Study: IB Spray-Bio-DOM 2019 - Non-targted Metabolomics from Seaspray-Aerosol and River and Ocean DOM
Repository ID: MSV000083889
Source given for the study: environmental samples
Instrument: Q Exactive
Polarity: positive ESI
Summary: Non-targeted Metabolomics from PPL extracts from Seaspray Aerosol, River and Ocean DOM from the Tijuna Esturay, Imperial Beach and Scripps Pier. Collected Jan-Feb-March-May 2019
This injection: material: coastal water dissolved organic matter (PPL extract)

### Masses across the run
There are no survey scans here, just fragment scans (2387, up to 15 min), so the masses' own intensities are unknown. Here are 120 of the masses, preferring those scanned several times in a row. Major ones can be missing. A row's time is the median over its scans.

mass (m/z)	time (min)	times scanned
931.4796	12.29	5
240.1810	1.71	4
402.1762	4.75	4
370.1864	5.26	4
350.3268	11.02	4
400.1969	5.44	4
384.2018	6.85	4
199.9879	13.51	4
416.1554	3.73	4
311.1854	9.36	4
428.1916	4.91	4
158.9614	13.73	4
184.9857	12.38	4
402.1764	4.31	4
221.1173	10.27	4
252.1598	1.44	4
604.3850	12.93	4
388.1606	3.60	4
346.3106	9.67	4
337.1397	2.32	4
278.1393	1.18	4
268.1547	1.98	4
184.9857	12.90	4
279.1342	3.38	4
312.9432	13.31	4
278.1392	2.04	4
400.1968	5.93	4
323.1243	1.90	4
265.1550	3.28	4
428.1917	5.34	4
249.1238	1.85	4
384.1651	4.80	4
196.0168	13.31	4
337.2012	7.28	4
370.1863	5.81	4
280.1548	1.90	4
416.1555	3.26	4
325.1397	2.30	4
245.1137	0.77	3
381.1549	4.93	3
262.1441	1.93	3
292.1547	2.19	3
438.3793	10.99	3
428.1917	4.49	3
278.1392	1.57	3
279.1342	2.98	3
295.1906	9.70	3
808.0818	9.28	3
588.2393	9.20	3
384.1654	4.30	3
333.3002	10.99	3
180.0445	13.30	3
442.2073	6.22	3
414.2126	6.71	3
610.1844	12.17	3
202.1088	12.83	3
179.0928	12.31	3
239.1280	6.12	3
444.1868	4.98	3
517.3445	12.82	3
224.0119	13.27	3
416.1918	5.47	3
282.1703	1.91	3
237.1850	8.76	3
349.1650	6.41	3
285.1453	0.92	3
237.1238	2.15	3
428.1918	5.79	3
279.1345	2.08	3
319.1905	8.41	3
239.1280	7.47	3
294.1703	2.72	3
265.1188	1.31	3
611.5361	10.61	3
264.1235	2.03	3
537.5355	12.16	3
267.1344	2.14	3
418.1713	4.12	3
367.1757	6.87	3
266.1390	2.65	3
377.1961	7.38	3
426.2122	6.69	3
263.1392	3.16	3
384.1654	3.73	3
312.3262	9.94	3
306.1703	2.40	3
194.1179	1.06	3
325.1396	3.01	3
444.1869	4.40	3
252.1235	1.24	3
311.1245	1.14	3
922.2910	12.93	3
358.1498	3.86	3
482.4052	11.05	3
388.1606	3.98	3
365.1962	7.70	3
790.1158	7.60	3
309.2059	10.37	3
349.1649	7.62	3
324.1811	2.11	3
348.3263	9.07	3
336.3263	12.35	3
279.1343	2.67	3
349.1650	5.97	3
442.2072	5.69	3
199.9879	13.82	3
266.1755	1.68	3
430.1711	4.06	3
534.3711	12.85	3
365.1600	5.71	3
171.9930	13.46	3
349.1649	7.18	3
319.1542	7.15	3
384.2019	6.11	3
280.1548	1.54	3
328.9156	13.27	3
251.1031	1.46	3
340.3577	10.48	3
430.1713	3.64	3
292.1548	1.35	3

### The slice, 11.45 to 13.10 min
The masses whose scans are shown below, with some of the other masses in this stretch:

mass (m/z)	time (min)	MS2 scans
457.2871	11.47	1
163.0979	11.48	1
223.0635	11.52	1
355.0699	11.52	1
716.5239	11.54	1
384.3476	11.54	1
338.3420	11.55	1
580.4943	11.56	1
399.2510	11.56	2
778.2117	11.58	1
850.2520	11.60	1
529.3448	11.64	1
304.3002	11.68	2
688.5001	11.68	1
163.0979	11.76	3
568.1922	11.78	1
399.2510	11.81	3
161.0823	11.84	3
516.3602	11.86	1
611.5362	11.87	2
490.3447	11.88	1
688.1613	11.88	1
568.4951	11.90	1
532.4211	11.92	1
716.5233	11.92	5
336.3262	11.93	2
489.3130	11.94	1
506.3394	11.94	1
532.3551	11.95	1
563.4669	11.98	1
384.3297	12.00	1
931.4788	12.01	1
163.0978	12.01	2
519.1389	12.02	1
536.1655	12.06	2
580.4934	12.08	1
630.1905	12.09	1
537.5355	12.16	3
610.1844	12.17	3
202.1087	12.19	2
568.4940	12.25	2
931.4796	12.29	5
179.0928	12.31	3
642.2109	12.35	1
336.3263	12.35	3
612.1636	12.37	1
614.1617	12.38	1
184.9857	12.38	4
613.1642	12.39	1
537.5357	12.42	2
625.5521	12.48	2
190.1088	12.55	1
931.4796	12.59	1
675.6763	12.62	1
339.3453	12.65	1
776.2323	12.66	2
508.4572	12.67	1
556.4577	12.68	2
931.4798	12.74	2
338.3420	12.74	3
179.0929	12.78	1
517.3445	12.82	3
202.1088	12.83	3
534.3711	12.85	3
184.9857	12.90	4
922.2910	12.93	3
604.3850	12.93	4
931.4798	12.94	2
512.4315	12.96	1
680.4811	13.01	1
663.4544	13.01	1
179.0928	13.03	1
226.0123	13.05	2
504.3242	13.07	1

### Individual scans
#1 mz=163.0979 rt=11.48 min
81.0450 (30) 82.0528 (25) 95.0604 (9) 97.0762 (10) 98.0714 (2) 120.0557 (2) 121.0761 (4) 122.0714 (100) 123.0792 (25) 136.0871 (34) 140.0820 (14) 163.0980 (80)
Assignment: Ion formula C8H11N4+; adduct and structure open. Estimated probability 1.00.
Peaks: 163.0980: precursor; 136.0871: C7H10N3+ loss of HCN; 123.0792: C6H9N3+•; 122.0714: C6H8N3+ loss of C2H3N; 97.0762: C5H9N2+ loss of C3H2N2; 95.0604: C5H7N2+ loss of C3H4N2; 81.0450: C4H5N2+ loss of C4H6N2

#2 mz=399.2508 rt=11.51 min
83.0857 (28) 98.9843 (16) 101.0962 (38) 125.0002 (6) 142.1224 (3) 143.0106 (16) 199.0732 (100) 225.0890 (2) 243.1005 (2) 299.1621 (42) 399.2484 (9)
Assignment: C18H39O7P, seen as [M+H]+. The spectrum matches Tri(butoxyethyl)phosphate, CCCCOCCOP(=O)(OCCOCCCC)OCCOCCCC (MSI level 2). Compound class: Organic acids and derivatives > Organic phosphoric acids and derivatives.
Peaks: 399.2484: precursor; 299.1621: C12H28O6P+ from *OP(=O)(OCCOCCCC)OCCOCCCC; 225.0890: C8H18O5P+; 199.0732: C6H16O5P+; 143.0106: C2H8O5P+; 125.0002: C2H6O4P+; 101.0962: C6H13O+ from *CCOCCCC; 98.9843: H4O4P+; 83.0857: C6H11+

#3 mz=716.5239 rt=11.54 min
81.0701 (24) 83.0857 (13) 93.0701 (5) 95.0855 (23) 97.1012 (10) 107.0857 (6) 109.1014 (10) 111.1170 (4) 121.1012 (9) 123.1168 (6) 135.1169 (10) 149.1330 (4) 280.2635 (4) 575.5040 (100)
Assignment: Level 3: PE 34:2 | C39H74NO8P | [M+H]+. Only the total of carbons and double bonds is known.
Peaks: 575.5040: C37H67O4+; 280.2635: C18H34NO+; 135.1169: C10H15+; 123.1168: C9H15+; 121.1012: C9H13+; 111.1170: C8H15+; 109.1014: C8H13+; 107.0857: C8H11+; 97.1012: C7H13+; 95.0855: C7H11+; 93.0701: C7H9+; 83.0857: C6H11+; 81.0701: C6H9+

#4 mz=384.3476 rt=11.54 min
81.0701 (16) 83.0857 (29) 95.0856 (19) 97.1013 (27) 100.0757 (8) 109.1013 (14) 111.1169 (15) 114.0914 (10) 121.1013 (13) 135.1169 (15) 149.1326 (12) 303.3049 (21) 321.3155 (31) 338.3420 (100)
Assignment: Ion C23H46NO3+, likely [M+H]+ of C23H45NO3; structure open. Estimated probability 0.98.
Structure candidates for C23H45NO3 [M+H]+, most likely first: 23-amino-23-oxotricosanoic acid, NC(=O)CCCCCCCCCCCCCCCCCCCCCC(=O)O: 0.14; not listed: 0.86
Peaks: 338.3420: C22H44NO+ loss of CH2O2; 321.3155: C22H41O+ loss of CH5NO2; 303.3049: C22H39+; 149.1326: C11H17+; 135.1169: C10H15+; 121.1013: C9H13+; 114.0914: C6H12NO+; 111.1169: C8H15+; 109.1013: C8H13+; 100.0757: C5H10NO+; 97.1013: C7H13+; 95.0856: C7H11+; 83.0857: C6H11+; 81.0701: C6H9+

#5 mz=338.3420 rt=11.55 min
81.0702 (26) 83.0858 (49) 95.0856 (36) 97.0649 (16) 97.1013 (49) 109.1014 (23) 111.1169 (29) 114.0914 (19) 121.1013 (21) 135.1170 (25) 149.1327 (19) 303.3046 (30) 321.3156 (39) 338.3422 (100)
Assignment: Ion formula C22H44NO+; adduct and structure open. Estimated probability 1.00. Class: Fatty Acyls.
Peaks: 338.3422: precursor; 321.3156: C22H41O+ loss of NH3; 303.3046: C22H39+ loss of H2O + NH3; 149.1327: C11H17+; 135.1170: C10H15+; 121.1013: C9H13+; 114.0914: C6H12NO+; 111.1169: C8H15+; 109.1014: C8H13+; 97.1013: C7H13+; 97.0649: C6H9O+; 95.0856: C7H11+; 83.0858: C6H11+; 81.0702: C6H9+

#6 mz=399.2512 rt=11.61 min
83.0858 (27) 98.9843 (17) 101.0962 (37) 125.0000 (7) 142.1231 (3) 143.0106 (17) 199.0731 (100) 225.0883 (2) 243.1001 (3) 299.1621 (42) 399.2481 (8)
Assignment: Putatively Tri(butoxyethyl)phosphate (C18H39O7P, [M+H]+): CCCCOCCOP(=O)(OCCOCCCC)OCCOCCCC. (Organic acids and derivatives / Organic phosphoric acids and derivatives).
Peaks: 399.2481: precursor; 299.1621: C12H28O6P+ from *OP(=O)(OCCOCCCC)OCCOCCCC; 243.1001: C8H20O6P+; 225.0883: C8H18O5P+; 199.0731: C6H16O5P+; 143.0106: C2H8O5P+; 125.0000: C2H6O4P+; 101.0962: C6H13O+ from *CCOCCCC; 98.9843: H4O4P+; 83.0858: C6H11+

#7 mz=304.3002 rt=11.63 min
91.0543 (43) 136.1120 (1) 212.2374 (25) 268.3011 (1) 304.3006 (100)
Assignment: Ion C21H38N+, likely [M]+ of C21H38N; structure open. Estimated probability 0.87. Class: Benzene and substituted derivatives.
Peaks: 304.3006: precursor; 212.2374: C14H30N+ loss of C7H8; 91.0543: C7H7+

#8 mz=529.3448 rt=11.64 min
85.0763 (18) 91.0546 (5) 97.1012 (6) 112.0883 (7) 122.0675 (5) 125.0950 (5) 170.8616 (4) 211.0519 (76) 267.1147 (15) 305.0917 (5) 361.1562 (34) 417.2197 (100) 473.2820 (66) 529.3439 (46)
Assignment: Tentative composition C32H50O4P+. Estimated probability 0.52.
Peaks: 529.3439: precursor; 473.2820: C28H42O4P+ loss of C4H8; 417.2197: C24H34O4P+; 361.1562: C20H26O4P+; 267.1147: C14H20O3P+; 211.0519: C10H12O3P+; 97.1012: C7H13+; 91.0546: C7H7+

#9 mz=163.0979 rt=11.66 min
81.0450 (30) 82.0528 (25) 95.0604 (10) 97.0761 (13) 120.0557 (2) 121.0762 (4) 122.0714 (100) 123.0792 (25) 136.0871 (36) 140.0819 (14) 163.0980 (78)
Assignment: Ion formula C8H11N4+; adduct and structure open. Estimated probability 1.00.
Peaks: 163.0980: precursor; 136.0871: C7H10N3+ loss of HCN; 123.0792: C6H9N3+•; 122.0714: C6H8N3+ loss of C2H3N; 121.0762: C7H9N2+ loss of CH2N2; 97.0761: C5H9N2+ loss of C3H2N2; 95.0604: C5H7N2+ loss of C3H4N2; 81.0450: C4H5N2+ loss of C4H6N2

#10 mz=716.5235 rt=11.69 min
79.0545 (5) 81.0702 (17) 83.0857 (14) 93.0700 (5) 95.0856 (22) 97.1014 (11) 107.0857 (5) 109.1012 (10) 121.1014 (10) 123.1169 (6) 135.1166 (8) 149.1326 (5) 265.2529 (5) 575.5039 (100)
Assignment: phosphatidylethanolamine; PE 34:2; C39H74NO8P; [M+H]+.
Peaks: 575.5039: C37H67O4+; 265.2529: C18H33O+; 149.1326: C11H17+; 135.1166: C10H15+; 123.1169: C9H15+; 121.1014: C9H13+; 109.1012: C8H13+; 107.0857: C8H11+; 97.1014: C7H13+; 95.0856: C7H11+; 93.0700: C7H9+; 83.0857: C6H11+; 81.0702: C6H9+; 79.0545: C6H7+

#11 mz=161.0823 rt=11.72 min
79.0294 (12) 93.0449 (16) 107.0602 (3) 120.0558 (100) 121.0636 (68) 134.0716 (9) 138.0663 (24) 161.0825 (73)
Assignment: Ion formula C8H9N4+; adduct and structure open. Estimated probability 1.00.
Peaks: 161.0825: precursor; 134.0716: C7H8N3+ loss of HCN; 121.0636: C6H7N3+•; 120.0558: C6H6N3+ loss of C2H3N; 93.0449: C5H5N2+ loss of C3H4N2; 79.0294: C4H3N2+ loss of C4H6N2

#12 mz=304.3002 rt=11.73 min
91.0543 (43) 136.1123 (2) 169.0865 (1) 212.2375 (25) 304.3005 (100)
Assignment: Ion formula C21H38N+; adduct and structure open. Estimated probability 1.00. Class: Benzene and substituted derivatives.
Peaks: 304.3005: precursor; 212.2375: C14H30N+ loss of C7H8; 91.0543: C7H7+

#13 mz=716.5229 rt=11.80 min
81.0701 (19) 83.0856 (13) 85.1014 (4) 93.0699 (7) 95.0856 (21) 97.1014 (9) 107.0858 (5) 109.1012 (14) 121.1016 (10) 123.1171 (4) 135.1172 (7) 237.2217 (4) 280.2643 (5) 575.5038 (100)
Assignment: [M+H]+ of PE 34:2, C39H74NO8P (rule-based lipid annotation). Only the total of carbons and double bonds is known.
Peaks: 575.5038: C37H67O4+; 280.2643: C18H34NO+; 237.2217: C16H29O+; 135.1172: C10H15+; 123.1171: C9H15+; 121.1016: C9H13+; 109.1012: C8H13+; 107.0858: C8H11+; 97.1014: C7H13+; 95.0856: C7H11+; 93.0699: C7H9+; 83.0856: C6H11+; 81.0701: C6H9+

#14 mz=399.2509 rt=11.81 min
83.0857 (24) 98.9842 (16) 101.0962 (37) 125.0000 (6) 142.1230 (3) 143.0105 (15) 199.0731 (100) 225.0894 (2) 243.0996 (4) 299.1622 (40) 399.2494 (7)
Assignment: Neutral formula C18H39O7P ([M+H]+); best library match Tri(butoxyethyl)phosphate, SMILES O(CCCC)CCOP(=O)(OCCOCCCC)OCCOCCCC. Compound class: Organic acids and derivatives > Organic phosphoric acids and derivatives.
Peaks: 399.2494: precursor; 299.1622: C12H28O6P+ from *OP(=O)(OCCOCCCC)OCCOCCCC; 243.0996: C8H20O6P+; 225.0894: C8H18O5P+; 199.0731: C6H16O5P+; 143.0105: C2H8O5P+; 125.0000: C2H6O4P+; 101.0962: C6H13O+ from *CCOCCCC; 98.9842: H4O4P+; 83.0857: C6H11+

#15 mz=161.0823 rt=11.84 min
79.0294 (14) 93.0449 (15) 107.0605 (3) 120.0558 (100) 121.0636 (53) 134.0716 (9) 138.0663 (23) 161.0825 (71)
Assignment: Ion formula C8H9N4+; adduct and structure open. Estimated probability 1.00.
Peaks: 161.0825: precursor; 134.0716: C7H8N3+ loss of HCN; 121.0636: C6H7N3+•; 120.0558: C6H6N3+ loss of C2H3N; 93.0449: C5H5N2+ loss of C3H4N2; 79.0294: C4H3N2+ loss of C4H6N2

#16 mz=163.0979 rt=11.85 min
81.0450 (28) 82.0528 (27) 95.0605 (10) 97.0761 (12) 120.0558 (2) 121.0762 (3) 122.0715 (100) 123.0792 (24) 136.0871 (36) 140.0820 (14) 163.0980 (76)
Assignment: Ion formula C8H11N4+; adduct and structure open. Estimated probability 1.00.
Peaks: 163.0980: precursor; 136.0871: C7H10N3+ loss of HCN; 123.0792: C6H9N3+•; 122.0715: C6H8N3+ loss of C2H3N; 97.0761: C5H9N2+ loss of C3H2N2; 95.0605: C5H7N2+ loss of C3H4N2; 81.0450: C4H5N2+ loss of C4H6N2

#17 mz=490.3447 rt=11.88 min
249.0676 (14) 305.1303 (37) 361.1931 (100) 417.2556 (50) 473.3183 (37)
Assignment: Tentative composition C29H49NO3P+. Estimated probability 0.78. Class: Benzene and substituted derivatives.
Peaks: 473.3183: C29H46O3P+ loss of NH3; 417.2556: C25H38O3P+ loss of C4H11N; 361.1931: C21H30O3P+; 305.1303: C17H22O3P+; 249.0676: C13H14O3P+

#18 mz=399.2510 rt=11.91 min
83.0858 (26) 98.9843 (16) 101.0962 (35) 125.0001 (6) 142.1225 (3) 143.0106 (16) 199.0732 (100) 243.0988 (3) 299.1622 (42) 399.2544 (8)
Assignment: C18H39O7P, seen as [M+H]+. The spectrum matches Tri(butoxyethyl)phosphate, CCCCOCCOP(=O)(OCCOCCCC)OCCOCCCC (MSI level 2). (Organic acids and derivatives / Organic phosphoric acids and derivatives).
Peaks: 399.2544: precursor; 299.1622: C12H28O6P+ from *OP(=O)(OCCOCCCC)OCCOCCCC; 243.0988: C8H20O6P+; 199.0732: C6H16O5P+; 143.0106: C2H8O5P+; 125.0001: C2H6O4P+; 101.0962: C6H13O+ from *CCOCCCC; 98.9843: H4O4P+; 83.0858: C6H11+

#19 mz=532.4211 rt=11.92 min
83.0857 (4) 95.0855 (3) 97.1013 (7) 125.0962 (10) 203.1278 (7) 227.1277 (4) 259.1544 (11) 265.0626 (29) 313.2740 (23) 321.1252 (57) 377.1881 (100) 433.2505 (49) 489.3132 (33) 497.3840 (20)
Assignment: Ion formula C29H58NO7+; adduct and structure open. Some main peaks are unassigned, so the spectrum may be mixed.

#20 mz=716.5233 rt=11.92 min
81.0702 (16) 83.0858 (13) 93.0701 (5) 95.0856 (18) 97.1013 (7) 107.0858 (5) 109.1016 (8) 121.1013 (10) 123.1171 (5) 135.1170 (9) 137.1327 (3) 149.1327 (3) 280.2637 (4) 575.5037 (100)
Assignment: Fragments are those of a phosphatidylethanolamine. Mass fits PE 34:2, C39H74NO8P, as [M+H]+.
Peaks: 575.5037: C37H67O4+; 280.2637: C18H34NO+; 135.1170: C10H15+; 123.1171: C9H15+; 121.1013: C9H13+; 109.1016: C8H13+; 107.0858: C8H11+; 97.1013: C7H13+; 95.0856: C7H11+; 93.0701: C7H9+; 83.0858: C6H11+; 81.0702: C6H9+

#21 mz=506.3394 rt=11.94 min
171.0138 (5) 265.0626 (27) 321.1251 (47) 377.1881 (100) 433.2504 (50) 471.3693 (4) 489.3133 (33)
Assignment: Tentatively bis(2,4-ditert-butylphenyl) methyl phosphate, COP(=O)(Oc1ccc(C(C)(C)C)cc1C(C)(C)C)Oc1ccc(C(C)(C)C)cc1C(C)(C)C (C29H45O4P, [M+NH4]+). Estimated probability 0.64.
Structure candidates for C29H45O4P [M+NH4]+, most likely first: bis(2,4-ditert-butylphenyl) methyl phosphate, COP(=O)(Oc1ccc(C(C)(C)C)cc1C(C)(C)C)Oc1ccc(C(C)(C)C)cc1C(C)(C)C: 0.64; not listed: 0.36
Peaks: 489.3133: C29H46O4P+ loss of NH3; 433.2504: C25H38O4P+ loss of C4H11N; 377.1881: C21H30O4P+; 321.1251: C17H22O4P+; 265.0626: C13H14O4P+

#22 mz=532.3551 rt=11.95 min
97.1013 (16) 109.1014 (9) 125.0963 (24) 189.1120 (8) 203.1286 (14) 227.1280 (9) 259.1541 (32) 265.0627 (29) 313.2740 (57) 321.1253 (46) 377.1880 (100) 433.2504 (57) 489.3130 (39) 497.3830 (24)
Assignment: Tentative formulas, best first: C31H51NO4P+ 0.60. If right, neutral C31H50NO4P, [M+H]+. Assuming C31H51NO4P+: assigned product ions: 489.3130 C29H46O4P+, 433.2504 C25H38O4P+, 377.1880 C21H30O4P+, 321.1253 C17H22O4P+, 265.0627 C13H14O4P+, 125.0963 C8H13O+, 109.1014 C8H13+, 97.1013 C7H13+. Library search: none.

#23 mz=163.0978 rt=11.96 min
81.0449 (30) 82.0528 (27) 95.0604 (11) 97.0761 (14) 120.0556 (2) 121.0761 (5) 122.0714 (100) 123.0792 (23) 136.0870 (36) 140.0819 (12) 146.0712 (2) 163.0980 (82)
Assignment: Ion formula C8H11N4+; adduct and structure open. Estimated probability 1.00.
Peaks: 163.0980: precursor; 136.0870: C7H10N3+ loss of HCN; 123.0792: C6H9N3+•; 122.0714: C6H8N3+ loss of C2H3N; 121.0761: C7H9N2+ loss of CH2N2; 97.0761: C5H9N2+ loss of C3H2N2; 95.0604: C5H7N2+ loss of C3H4N2; 81.0449: C4H5N2+ loss of C4H6N2

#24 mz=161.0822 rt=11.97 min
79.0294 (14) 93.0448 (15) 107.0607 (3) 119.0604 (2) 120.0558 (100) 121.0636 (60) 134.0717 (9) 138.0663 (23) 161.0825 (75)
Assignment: Ion formula C8H9N4+; adduct and structure open. Estimated probability 1.00.
Peaks: 161.0825: precursor; 134.0717: C7H8N3+ loss of HCN; 121.0636: C6H7N3+•; 120.0558: C6H6N3+ loss of C2H3N; 93.0448: C5H5N2+ loss of C3H4N2; 79.0294: C4H3N2+ loss of C4H6N2

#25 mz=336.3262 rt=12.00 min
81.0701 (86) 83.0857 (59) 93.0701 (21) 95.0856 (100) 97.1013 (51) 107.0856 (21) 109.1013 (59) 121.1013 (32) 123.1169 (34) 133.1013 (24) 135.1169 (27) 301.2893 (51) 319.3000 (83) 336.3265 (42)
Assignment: Ion formula C22H42NO+; adduct and structure open. Estimated probability 0.99.
Peaks: 336.3265: precursor; 319.3000: C22H39O+ loss of NH3; 301.2893: C22H37+ loss of H2O + NH3; 135.1169: C10H15+; 133.1013: C10H13+; 123.1169: C9H15+; 121.1013: C9H13+; 109.1013: C8H13+; 107.0856: C8H11+; 97.1013: C7H13+; 95.0856: C7H11+; 93.0701: C7H9+; 83.0857: C6H11+; 81.0701: C6H9+

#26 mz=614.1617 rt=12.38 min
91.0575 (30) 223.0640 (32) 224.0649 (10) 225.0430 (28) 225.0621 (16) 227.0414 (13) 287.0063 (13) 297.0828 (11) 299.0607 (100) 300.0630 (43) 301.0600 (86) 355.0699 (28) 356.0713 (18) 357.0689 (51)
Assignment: Reads as siloxane background ion. Estimated probability 0.95.

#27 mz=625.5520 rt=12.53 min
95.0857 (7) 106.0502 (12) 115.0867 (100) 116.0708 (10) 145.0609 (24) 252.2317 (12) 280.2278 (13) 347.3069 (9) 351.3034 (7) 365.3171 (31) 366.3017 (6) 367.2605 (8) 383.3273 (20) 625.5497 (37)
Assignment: Ion C37H73N2O5+, likely [M+H]+ of C37H72N2O5; structure open. Estimated probability 0.91. Class: Carboxylic acids and derivatives.
Structure candidates for C37H72N2O5 [M+H]+, most likely first: Ornithine-containing lipid, CC(C)CCCCCCCCCCCC(=O)OC(CCCCCCCCCCCC(C)C)CC(=O)NC(CCCN)C(=O)O: 0.15; CCCCCCCCCCCCCCC(CC(=O)NC(CCCN)C(=O)O)OC(=O)CCCCCCCCCCCC(C)C (in silico): 0.06; CCCCCCCCCCCCCCC(=O)OC(CCCCCCCCCCCCCC)CC(=O)NC(CCCN)C(=O)O (in silico): 0.03; not listed: 0.76
Peaks: 625.5497: precursor; 383.3273: C22H43N2O3+; 366.3017: C22H40NO3+; 365.3171: C22H41N2O2+; 280.2278: C17H30NO2+; 252.2317: C16H30NO+; 145.0609: C5H9N2O3+; 116.0708: C5H10NO2+; 115.0867: C5H11N2O+; 106.0502: C3H8NO3+; 95.0857: C7H11+

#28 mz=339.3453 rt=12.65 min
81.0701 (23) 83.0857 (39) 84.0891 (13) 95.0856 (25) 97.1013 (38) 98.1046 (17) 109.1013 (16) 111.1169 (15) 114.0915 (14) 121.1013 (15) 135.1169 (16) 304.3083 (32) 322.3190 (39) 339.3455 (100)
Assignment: Ion formula C22H44NO+; adduct and structure open. Estimated probability 0.98. Class: Fatty Acyls. What was isolated is the M+1 isotope of that ion.

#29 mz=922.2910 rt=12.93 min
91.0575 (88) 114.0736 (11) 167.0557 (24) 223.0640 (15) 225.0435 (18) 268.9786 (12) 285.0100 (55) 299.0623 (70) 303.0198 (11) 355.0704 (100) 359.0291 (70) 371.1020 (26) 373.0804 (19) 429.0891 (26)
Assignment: Reads as siloxane background ion. Estimated probability 0.95.

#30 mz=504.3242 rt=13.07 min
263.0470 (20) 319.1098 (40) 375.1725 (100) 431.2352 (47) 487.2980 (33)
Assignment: Tentatively CC(C)(C)c1cc2c(c(C(C)(C)C)c1)OP(=O)(O)Oc1c(cc(C(C)(C)C)cc1C(C)(C)C)C2 (C29H43O4P, [M+NH4]+). Estimated probability 0.63.
Structure candidates for C29H43O4P [M+NH4]+, most likely first: CC(C)(C)c1cc2c(c(C(C)(C)C)c1)OP(=O)(O)Oc1c(cc(C(C)(C)C)cc1C(C)(C)C)C2: 0.63; not listed: 0.37
Peaks: 487.2980: C29H44O4P+ loss of NH3; 431.2352: C25H36O4P+ loss of C4H11N; 375.1725: C21H28O4P+; 319.1098: C17H20O4P+; 263.0470: C13H12O4P+

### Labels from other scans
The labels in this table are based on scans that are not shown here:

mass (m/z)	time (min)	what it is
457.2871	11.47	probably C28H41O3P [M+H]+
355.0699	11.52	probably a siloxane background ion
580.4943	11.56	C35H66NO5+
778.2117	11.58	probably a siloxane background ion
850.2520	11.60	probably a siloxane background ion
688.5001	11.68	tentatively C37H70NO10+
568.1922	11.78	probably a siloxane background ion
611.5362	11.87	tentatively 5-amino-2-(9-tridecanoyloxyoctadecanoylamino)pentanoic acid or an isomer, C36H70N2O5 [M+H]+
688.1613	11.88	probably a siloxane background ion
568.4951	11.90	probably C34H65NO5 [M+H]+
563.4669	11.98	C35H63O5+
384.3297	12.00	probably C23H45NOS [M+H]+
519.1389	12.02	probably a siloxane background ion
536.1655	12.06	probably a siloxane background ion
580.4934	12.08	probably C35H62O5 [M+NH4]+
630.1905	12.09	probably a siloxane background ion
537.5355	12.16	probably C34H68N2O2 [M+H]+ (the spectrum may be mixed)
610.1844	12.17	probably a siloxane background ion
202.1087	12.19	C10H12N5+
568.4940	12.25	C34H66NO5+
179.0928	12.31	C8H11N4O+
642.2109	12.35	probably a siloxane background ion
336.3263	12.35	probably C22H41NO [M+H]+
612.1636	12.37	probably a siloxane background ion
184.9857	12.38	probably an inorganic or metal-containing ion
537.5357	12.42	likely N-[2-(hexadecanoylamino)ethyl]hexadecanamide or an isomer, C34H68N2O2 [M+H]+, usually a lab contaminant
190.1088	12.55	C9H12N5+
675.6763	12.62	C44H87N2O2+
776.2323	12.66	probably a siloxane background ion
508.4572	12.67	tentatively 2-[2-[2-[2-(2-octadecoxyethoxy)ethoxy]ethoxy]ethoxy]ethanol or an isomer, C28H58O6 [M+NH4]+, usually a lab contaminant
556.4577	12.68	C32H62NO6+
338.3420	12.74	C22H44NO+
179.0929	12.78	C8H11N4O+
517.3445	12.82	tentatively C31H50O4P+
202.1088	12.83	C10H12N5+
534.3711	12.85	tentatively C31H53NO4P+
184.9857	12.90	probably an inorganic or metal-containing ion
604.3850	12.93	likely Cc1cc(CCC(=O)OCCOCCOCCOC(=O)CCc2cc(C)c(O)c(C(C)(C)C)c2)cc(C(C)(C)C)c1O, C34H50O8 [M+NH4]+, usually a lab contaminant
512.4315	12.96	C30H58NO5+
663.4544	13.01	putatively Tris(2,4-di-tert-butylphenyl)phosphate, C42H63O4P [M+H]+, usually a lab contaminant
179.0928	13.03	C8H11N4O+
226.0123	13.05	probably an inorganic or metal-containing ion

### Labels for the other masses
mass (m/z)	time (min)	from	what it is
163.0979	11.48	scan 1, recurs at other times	C8H11N4+ (perhaps background, or a peak's tail)
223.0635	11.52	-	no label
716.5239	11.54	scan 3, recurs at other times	PE 34:2, C39H74NO8P [M+H]+ (perhaps background, or a peak's tail)
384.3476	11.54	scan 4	probably C23H45NO3 [M+H]+
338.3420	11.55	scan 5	C22H44NO+
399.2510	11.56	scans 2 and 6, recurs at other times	putatively Tri(butoxyethyl)phosphate, C18H39O7P [M+H]+, usually a lab contaminant (perhaps background, or a peak's tail)
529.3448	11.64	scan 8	tentatively C32H50O4P+
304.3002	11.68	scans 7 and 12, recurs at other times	probably C21H38N [M]+ (perhaps background, or a peak's tail)
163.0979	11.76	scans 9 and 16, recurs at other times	C8H11N4+ (perhaps background, or a peak's tail)
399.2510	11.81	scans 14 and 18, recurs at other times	putatively Tri(butoxyethyl)phosphate, C18H39O7P [M+H]+, usually a lab contaminant (perhaps background, or a peak's tail)
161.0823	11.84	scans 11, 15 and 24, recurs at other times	C8H9N4+ (perhaps background, or a peak's tail)
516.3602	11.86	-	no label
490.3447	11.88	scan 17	tentatively C29H49NO3P+
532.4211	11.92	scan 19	probably C29H58NO7+ (the spectrum may be mixed)
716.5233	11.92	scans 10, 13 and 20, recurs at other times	PE 34:2, C39H74NO8P [M+H]+ (perhaps background, or a peak's tail)
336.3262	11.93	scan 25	C22H42NO+
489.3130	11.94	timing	probably [M+H]+ of the molecule that gives 506.3394 (tentatively bis(2,4-ditert-butylphenyl) methyl phosphate), usually a lab contaminant
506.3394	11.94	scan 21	tentatively bis(2,4-ditert-butylphenyl) methyl phosphate, C29H45O4P [M+NH4]+, usually a lab contaminant
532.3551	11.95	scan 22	no label
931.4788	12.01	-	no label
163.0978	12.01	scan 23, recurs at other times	C8H11N4+ (perhaps background, or a peak's tail)
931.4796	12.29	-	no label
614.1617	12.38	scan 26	probably a siloxane background ion
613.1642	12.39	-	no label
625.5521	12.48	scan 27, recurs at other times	probably C37H72N2O5 [M+H]+ (perhaps background, or a peak's tail)
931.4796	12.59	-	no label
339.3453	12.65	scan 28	perhaps an isotope peak of C22H44NO+
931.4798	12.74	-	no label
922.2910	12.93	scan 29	probably a siloxane background ion
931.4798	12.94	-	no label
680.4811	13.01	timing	probably [M+NH4]+ of the molecule that gives 663.4544 (putatively Tris(2,4-di-tert-butylphenyl)phosphate), usually a lab contaminant
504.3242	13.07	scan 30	tentatively CC(C)(C)c1cc2c(c(C(C)(C)C)c1)OP(=O)(O)Oc1c(cc(C(C)(C)C)cc1C(C)(C)C)C2, C29H43O4P [M+NH4]+, usually a lab contaminant

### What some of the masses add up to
- At 11.94 min, 2 masses probably come from one molecule, tentatively bis(2,4-ditert-butylphenyl) methyl phosphate (C29H45O4P), usually a lab contaminant: 506.3394 [M+NH4]+ and 489.3130 [M+H]+.
- At 13.01 min, 2 masses probably come from one molecule, putatively Tris(2,4-di-tert-butylphenyl)phosphate (C42H63O4P), usually a lab contaminant: 663.4544 [M+H]+ and 680.4811 [M+NH4]+.